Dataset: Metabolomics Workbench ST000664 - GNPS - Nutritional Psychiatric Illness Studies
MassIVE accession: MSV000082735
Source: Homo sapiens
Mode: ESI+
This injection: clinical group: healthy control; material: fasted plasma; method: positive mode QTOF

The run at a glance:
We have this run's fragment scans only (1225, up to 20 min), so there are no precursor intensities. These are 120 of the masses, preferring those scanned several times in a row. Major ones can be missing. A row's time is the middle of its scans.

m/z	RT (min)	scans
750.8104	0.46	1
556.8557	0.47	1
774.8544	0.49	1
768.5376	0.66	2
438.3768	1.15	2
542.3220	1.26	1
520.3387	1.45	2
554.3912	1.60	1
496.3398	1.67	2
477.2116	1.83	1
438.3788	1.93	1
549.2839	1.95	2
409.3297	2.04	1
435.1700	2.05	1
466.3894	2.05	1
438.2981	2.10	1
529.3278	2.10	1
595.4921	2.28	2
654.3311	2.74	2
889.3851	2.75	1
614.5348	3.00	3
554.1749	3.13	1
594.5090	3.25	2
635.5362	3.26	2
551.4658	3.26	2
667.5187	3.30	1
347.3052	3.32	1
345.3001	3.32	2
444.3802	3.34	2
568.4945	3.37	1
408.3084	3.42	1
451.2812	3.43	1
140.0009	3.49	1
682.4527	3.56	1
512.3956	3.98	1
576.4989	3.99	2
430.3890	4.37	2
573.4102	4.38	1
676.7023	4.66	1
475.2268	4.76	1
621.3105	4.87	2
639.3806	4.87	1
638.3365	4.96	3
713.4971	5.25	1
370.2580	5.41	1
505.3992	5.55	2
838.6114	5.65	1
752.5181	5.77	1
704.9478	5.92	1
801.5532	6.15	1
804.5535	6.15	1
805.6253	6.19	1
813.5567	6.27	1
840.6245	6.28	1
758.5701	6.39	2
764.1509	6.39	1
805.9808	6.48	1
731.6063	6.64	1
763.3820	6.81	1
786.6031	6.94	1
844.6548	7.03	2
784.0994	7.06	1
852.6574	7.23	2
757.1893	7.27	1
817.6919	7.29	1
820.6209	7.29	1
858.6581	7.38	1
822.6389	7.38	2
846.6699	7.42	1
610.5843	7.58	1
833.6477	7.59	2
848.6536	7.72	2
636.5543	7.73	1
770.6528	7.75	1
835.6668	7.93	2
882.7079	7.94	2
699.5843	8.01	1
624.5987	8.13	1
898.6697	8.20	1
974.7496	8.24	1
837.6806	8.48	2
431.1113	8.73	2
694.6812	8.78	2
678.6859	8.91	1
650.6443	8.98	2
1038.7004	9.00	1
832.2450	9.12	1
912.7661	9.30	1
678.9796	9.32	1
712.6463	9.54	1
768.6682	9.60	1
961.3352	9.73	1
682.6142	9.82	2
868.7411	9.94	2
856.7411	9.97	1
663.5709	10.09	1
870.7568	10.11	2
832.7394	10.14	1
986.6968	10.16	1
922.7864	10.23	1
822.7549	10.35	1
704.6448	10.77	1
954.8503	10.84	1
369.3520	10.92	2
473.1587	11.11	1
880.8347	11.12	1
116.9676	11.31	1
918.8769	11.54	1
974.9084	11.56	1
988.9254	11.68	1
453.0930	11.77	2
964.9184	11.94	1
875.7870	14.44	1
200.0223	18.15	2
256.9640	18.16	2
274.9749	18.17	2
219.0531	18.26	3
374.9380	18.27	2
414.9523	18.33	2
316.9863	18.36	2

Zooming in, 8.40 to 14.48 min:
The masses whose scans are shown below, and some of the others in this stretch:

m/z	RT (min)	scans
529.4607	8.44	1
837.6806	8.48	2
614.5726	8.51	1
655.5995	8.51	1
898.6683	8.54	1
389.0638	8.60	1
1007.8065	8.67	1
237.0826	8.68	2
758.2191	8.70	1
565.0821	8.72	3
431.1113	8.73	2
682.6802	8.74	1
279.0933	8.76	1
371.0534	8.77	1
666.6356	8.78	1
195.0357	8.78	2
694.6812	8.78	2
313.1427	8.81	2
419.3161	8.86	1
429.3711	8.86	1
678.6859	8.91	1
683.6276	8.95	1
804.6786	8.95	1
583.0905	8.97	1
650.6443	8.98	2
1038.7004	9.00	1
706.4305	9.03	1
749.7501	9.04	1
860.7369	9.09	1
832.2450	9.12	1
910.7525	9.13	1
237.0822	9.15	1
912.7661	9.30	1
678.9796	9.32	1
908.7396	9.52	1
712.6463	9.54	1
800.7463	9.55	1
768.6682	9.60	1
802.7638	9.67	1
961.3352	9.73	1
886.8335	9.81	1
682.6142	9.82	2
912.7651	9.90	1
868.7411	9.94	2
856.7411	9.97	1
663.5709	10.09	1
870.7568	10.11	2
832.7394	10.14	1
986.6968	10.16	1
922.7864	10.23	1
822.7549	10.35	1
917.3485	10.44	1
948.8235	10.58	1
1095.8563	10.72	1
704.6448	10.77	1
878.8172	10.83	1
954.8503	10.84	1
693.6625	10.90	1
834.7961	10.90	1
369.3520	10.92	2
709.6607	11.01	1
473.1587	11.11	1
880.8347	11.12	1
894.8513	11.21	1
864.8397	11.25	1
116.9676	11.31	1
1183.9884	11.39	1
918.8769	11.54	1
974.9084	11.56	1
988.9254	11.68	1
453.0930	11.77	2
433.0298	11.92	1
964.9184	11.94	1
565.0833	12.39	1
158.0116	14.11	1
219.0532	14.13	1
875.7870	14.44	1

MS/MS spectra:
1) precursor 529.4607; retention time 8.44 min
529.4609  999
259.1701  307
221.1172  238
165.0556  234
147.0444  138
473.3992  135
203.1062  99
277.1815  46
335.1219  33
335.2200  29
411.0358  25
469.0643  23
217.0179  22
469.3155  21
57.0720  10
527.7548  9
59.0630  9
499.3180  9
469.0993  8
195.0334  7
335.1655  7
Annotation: [M+H]+ of C35H60O3; a weak lead is CCCCCCCCCCCCCCCCCCOC(=O)C=Cc1cc(C(C)(C)C)c(O)c(C(C)(C)C)c1 or something close to it.
Fragment ions: 147.0444 = C9H7O2+ | 165.0556 = C9H9O3+ | 203.1062 = C13H15O2+ | 221.1172 = C13H17O3+ | 259.1701 = C17H23O2+ | 277.1815 = C17H25O3+ | 473.3992 = C31H53O3+ loss of C4H8 | 529.4609 = precursor

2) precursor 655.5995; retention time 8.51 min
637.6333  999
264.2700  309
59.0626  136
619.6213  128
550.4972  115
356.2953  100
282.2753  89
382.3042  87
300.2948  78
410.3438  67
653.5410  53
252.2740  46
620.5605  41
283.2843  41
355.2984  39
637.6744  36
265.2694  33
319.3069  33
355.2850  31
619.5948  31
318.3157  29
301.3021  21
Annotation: Ion formula C39H79N2O5+; adduct and structure open. Another ion of the same compound would help confirm this.

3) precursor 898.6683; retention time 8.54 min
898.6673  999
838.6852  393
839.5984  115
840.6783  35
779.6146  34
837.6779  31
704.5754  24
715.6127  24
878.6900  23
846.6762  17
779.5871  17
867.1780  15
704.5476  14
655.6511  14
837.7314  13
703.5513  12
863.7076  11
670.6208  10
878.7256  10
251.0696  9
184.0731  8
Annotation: C52H94NNaO7P+; most likely C52H94NO7P as [M+Na]+. No structure assigned.
Fragment ions: 839.5984 = C49H85NaO7P+ loss of C3H9N | 898.6673 = precursor

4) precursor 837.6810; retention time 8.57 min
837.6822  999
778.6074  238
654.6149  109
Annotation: Probably SM 42:1;O2, C47H95N2O6P, as [M+Na]+.
Fragment ions: 778.6074 = C44H86NNaO6P+ loss of C3H9N | 837.6822 = precursor

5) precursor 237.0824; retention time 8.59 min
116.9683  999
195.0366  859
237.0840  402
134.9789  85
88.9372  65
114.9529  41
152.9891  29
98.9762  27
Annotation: Reads as inorganic or metal-containing ion.

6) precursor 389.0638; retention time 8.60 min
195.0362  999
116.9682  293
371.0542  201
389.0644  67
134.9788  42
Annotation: Possibly a dimer of the ion at 195.0362. Losses from the precursor: H2O to 371.0542. No confident formula. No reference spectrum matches.

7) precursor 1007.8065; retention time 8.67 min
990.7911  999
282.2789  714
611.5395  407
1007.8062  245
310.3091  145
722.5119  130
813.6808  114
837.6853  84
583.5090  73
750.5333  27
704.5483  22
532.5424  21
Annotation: Tentative composition C59H112N2O8P+. This scan alone may not settle the call.
Fragment ions: 282.2789 = C18H36NO+ | 310.3091 = C20H40NO+ | 722.5119 = C41H73NO7P+ | 813.6808 = C48H94O7P+ | 837.6853 = C49H94N2O6P+ | 990.7911 = C59H109NO8P+ loss of NH3

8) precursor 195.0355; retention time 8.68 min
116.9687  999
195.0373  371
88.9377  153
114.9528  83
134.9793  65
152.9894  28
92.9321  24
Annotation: Reads as inorganic or metal-containing ion.

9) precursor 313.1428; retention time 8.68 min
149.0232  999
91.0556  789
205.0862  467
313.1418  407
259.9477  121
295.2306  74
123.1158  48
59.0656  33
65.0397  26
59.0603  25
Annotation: Likely Benzyl butyl phthalate, CCCCOC(=O)c1ccccc1C(=O)OCc1ccccc1 or a close isomer (C19H20O4, [M+H]+).
Possible structures for C19H20O4 [M+H]+ (probability): Benzyl butyl phthalate, CCCCOC(=O)c1ccccc1C(=O)OCc1ccccc1 0.44 | none of these 0.56
Fragment ions: 91.0556 = C7H7+ | 149.0232 = C8H5O3+ | 205.0862 = C12H13O3+ | 313.1418 = precursor

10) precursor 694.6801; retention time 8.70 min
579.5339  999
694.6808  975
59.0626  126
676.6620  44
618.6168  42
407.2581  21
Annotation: Reads as inorganic or metal-containing ion.

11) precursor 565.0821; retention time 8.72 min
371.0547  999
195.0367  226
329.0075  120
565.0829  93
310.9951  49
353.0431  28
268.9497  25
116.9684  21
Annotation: Formula candidates: C27H22N2O8PS+ 0.12. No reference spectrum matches.

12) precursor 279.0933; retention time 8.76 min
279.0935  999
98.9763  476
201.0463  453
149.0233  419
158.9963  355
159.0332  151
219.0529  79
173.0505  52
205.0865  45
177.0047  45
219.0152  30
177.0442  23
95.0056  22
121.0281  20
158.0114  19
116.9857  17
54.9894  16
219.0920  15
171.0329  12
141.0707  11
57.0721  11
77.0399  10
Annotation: Ion formula C18H16OP+; adduct and structure open.

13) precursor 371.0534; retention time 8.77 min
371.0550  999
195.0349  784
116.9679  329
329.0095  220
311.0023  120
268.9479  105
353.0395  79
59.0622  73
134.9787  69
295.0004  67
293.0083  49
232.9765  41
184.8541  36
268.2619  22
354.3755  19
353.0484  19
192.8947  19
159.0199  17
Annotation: Reads as metal adduct ion. This scan alone may not settle the call.

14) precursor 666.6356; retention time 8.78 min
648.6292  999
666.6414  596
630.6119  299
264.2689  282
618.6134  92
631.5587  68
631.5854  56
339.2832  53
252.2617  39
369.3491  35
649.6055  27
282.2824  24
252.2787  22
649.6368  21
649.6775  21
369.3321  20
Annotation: Probably Cer 42:1;O3, C42H83NO4, as [M+H]+. This scan alone may not settle the call.
Fragment ions: 264.2689 = C18H34N+ | 648.6292 = C42H82NO3+ loss of H2O | 666.6414 = precursor

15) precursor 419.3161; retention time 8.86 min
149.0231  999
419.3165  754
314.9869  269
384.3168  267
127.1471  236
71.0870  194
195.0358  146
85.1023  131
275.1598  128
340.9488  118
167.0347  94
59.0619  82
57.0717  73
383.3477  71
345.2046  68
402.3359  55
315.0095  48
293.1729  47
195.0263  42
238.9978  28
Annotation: C26H43O4+; most likely C26H42O4 as [M+H]+. No structure assigned. Class: Benzene and substituted derivatives.
Possible structures for C26H42O4 [M+H]+ (probability): Diisononyl phthalate, CC(C)CCCCCCOC(=O)c1ccccc1C(=O)OCCCCCCC(C)C 0.12 | Octyl decyl phthalate, CCCCCCCCCCOC(=O)c1ccccc1C(=O)OCCCCCCCC 0.05 | CCCCC(C)CCCOC(=O)c1ccccc1C(=O)OCCCCCCC(C)C 0.04 | CC(C)CCCCCCOC(=O)c1ccccc1C(=O)OCCC(C)CC(C)(C)C 0.03 | bis(4,6-dimethylheptyl) benzene-1,2-dicarboxylate, CC(C)CC(C)CCCOC(=O)c1ccccc1C(=O)OCCCC(C)CC(C)C 0.03 | none of these 0.73
Fragment ions: 71.0870 = C5H11+ | 85.1023 = C6H13+ | 149.0231 = C8H5O3+ | 167.0347 = C8H7O4+ | 419.3165 = precursor

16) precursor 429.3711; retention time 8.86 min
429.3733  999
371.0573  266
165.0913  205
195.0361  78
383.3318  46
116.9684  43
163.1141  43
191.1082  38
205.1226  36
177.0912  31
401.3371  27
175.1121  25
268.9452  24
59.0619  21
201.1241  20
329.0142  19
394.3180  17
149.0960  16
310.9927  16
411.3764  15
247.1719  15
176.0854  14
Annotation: Ion formula C29H49O2+; adduct and structure open. This scan alone may not settle the call.

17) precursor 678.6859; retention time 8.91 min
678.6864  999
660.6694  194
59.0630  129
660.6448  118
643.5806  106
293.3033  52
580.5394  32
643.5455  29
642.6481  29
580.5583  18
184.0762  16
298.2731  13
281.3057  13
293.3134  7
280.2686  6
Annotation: Reads as inorganic or metal-containing ion. This scan alone may not settle the call.

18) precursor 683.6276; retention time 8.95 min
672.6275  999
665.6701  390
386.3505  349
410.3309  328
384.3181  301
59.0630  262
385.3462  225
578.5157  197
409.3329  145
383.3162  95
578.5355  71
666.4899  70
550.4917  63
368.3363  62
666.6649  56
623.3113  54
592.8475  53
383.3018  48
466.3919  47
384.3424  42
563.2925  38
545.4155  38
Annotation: Ion formula C41H83N2O5+; adduct and structure open. Another ion of the same compound would help confirm this.

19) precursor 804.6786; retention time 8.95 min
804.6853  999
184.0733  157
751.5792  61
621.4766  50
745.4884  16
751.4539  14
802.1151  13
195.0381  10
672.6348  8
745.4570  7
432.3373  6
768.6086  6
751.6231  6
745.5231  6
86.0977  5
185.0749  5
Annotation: C46H95NO7P+; most likely C46H94NO7P as [M+H]+. No structure assigned. This scan alone may not settle the call.
Fragment ions: 184.0733 = C5H15NO4P+ | 804.6853 = precursor

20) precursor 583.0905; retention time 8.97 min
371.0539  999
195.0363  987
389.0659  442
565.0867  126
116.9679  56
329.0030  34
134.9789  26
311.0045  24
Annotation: Formula candidates: C27H24N2O9PS+ 0.08. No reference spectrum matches.

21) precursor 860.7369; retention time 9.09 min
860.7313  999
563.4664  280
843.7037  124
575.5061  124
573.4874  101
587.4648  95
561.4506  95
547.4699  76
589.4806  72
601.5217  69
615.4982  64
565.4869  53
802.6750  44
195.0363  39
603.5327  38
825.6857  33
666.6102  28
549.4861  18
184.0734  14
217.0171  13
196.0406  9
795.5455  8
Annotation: Tentative composition C53H98NO7+.
Fragment ions: 547.4699 = C35H63O4+ | 549.4861 = C35H65O4+ | 561.4506 = C35H61O5+ | 563.4664 = C35H63O5+ | 565.4869 = C35H65O5+ | 573.4874 = C37H65O4+ | 575.5061 = C37H67O4+ | 587.4648 = C37H63O5+ | 589.4806 = C37H65O5+ | 601.5217 = C39H69O4+ | 603.5327 = C39H71O4+ | 615.4982 = C39H67O5+ | 666.6102 = C41H80NO5+ | 802.6750 = C50H90O7+• | 843.7037 = C53H95O7+ loss of NH3 | 860.7313 = precursor

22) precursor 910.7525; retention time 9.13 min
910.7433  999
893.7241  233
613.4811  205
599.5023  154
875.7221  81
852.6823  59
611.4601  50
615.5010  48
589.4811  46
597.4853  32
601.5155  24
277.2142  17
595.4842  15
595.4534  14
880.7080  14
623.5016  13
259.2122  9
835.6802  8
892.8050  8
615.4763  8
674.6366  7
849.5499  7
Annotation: Losses from the precursor: H2O + NH3 to 875.7221. No confident formula. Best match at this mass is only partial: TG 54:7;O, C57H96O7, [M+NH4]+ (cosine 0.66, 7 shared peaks). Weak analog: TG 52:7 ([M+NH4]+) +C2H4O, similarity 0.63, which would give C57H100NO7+.

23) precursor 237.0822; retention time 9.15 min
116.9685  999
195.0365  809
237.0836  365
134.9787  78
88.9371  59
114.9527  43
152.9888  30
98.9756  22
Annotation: Reads as inorganic or metal-containing ion.

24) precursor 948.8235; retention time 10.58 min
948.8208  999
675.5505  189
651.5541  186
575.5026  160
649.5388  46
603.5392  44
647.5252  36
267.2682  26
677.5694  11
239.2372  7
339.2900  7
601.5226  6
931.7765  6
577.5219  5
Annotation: The ion is best explained as C58H110NO8+.
Fragment ions: 267.2682 = C18H35O+ | 575.5026 = C37H67O4+ | 603.5392 = C39H71O4+ | 647.5252 = C40H71O6+ | 649.5388 = C40H73O6+ | 651.5541 = C40H75O6+ | 675.5505 = C41H73NO6+• | 677.5694 = C42H77O6+ | 948.8208 = precursor

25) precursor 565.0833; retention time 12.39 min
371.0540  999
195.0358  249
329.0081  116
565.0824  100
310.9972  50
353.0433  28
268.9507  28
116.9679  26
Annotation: Formula candidates: C27H22N2O8PS+ 0.13. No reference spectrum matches.

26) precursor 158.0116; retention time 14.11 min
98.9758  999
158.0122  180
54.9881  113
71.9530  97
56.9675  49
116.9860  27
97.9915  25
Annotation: Reads as inorganic or metal-containing ion.

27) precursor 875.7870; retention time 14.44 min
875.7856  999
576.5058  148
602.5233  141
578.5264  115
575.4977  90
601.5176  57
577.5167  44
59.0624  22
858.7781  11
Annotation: Tentative composition C55H104NO6+. The selected precursor is its M+1 isotope peak.

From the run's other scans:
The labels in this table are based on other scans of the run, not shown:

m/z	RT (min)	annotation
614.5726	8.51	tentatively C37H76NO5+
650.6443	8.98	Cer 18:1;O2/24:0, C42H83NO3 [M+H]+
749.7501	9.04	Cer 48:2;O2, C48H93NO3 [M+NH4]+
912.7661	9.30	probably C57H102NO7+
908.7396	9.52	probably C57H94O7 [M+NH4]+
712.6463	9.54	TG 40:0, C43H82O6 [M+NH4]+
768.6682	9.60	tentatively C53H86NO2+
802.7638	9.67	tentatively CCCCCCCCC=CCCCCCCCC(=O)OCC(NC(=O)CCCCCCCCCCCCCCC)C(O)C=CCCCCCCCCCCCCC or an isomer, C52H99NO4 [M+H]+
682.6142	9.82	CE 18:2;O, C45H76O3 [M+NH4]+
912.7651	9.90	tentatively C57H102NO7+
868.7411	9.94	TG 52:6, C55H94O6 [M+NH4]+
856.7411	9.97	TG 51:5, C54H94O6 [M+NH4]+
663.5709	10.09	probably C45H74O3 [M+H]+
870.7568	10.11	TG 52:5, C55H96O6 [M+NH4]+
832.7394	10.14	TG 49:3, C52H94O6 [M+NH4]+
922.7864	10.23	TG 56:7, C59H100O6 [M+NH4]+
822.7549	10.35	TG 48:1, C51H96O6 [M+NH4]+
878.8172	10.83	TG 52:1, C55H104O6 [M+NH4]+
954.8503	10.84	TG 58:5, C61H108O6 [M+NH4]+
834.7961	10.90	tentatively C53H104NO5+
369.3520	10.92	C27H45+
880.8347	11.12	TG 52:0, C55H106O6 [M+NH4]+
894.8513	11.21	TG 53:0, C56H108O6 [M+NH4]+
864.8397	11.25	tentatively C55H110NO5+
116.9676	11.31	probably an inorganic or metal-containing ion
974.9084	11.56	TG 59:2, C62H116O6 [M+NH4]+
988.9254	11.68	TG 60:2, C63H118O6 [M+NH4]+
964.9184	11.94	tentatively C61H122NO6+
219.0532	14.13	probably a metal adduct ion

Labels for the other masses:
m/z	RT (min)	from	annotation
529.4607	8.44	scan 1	tentatively CCCCCCCCCCCCCCCCCCOC(=O)C=Cc1cc(C(C)(C)C)c(O)c(C(C)(C)C)c1 or an isomer, C35H60O3 [M+H]+, usually a lab contaminant
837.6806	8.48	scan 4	likely SM 42:1;O2, C47H95N2O6P [M+Na]+
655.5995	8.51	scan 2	probably C39H79N2O5+
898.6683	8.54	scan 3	probably C52H94NO7P [M+Na]+
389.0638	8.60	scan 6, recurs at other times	no label (perhaps background, or a peak's tail)
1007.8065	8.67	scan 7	tentatively C59H112N2O8P+
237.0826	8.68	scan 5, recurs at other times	probably an inorganic or metal-containing ion (perhaps background, or a peak's tail)
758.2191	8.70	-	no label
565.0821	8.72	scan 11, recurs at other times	no label (perhaps background, or a peak's tail)
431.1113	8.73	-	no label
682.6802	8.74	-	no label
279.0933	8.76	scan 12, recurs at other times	probably C18H16OP+ (perhaps background, or a peak's tail)
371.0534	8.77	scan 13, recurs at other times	probably a metal adduct ion (perhaps background, or a peak's tail)
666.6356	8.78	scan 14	likely Cer 42:1;O3, C42H83NO4 [M+H]+
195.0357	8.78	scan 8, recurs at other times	probably an inorganic or metal-containing ion (perhaps background, or a peak's tail)
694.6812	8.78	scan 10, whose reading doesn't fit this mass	no label
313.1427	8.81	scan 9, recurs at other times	likely Benzyl butyl phthalate or an isomer, C19H20O4 [M+H]+, usually a lab contaminant (perhaps background, or a peak's tail)
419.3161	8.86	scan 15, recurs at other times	probably C26H42O4 [M+H]+ (perhaps background, or a peak's tail)
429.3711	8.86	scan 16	probably C29H49O2+
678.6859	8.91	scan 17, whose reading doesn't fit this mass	no label
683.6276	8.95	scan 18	probably C41H83N2O5+
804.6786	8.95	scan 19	probably C46H94NO7P [M+H]+
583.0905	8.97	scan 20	no label
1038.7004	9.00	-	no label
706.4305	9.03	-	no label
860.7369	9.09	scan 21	tentatively C53H98NO7+
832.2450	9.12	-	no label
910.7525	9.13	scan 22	no label
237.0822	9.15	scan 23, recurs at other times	probably an inorganic or metal-containing ion (perhaps background, or a peak's tail)
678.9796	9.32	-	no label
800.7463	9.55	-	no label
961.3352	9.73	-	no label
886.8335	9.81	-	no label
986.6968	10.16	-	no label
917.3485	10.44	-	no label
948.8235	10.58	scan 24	C58H110NO8+
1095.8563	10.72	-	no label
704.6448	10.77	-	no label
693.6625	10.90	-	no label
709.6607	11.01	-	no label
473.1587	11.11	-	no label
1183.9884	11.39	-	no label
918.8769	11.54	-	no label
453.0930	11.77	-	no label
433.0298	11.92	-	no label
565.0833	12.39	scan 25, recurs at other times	no label (perhaps background, or a peak's tail)
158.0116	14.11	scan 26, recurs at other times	probably an inorganic or metal-containing ion (perhaps background, or a peak's tail)
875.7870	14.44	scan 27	perhaps an isotope peak of C55H104NO6+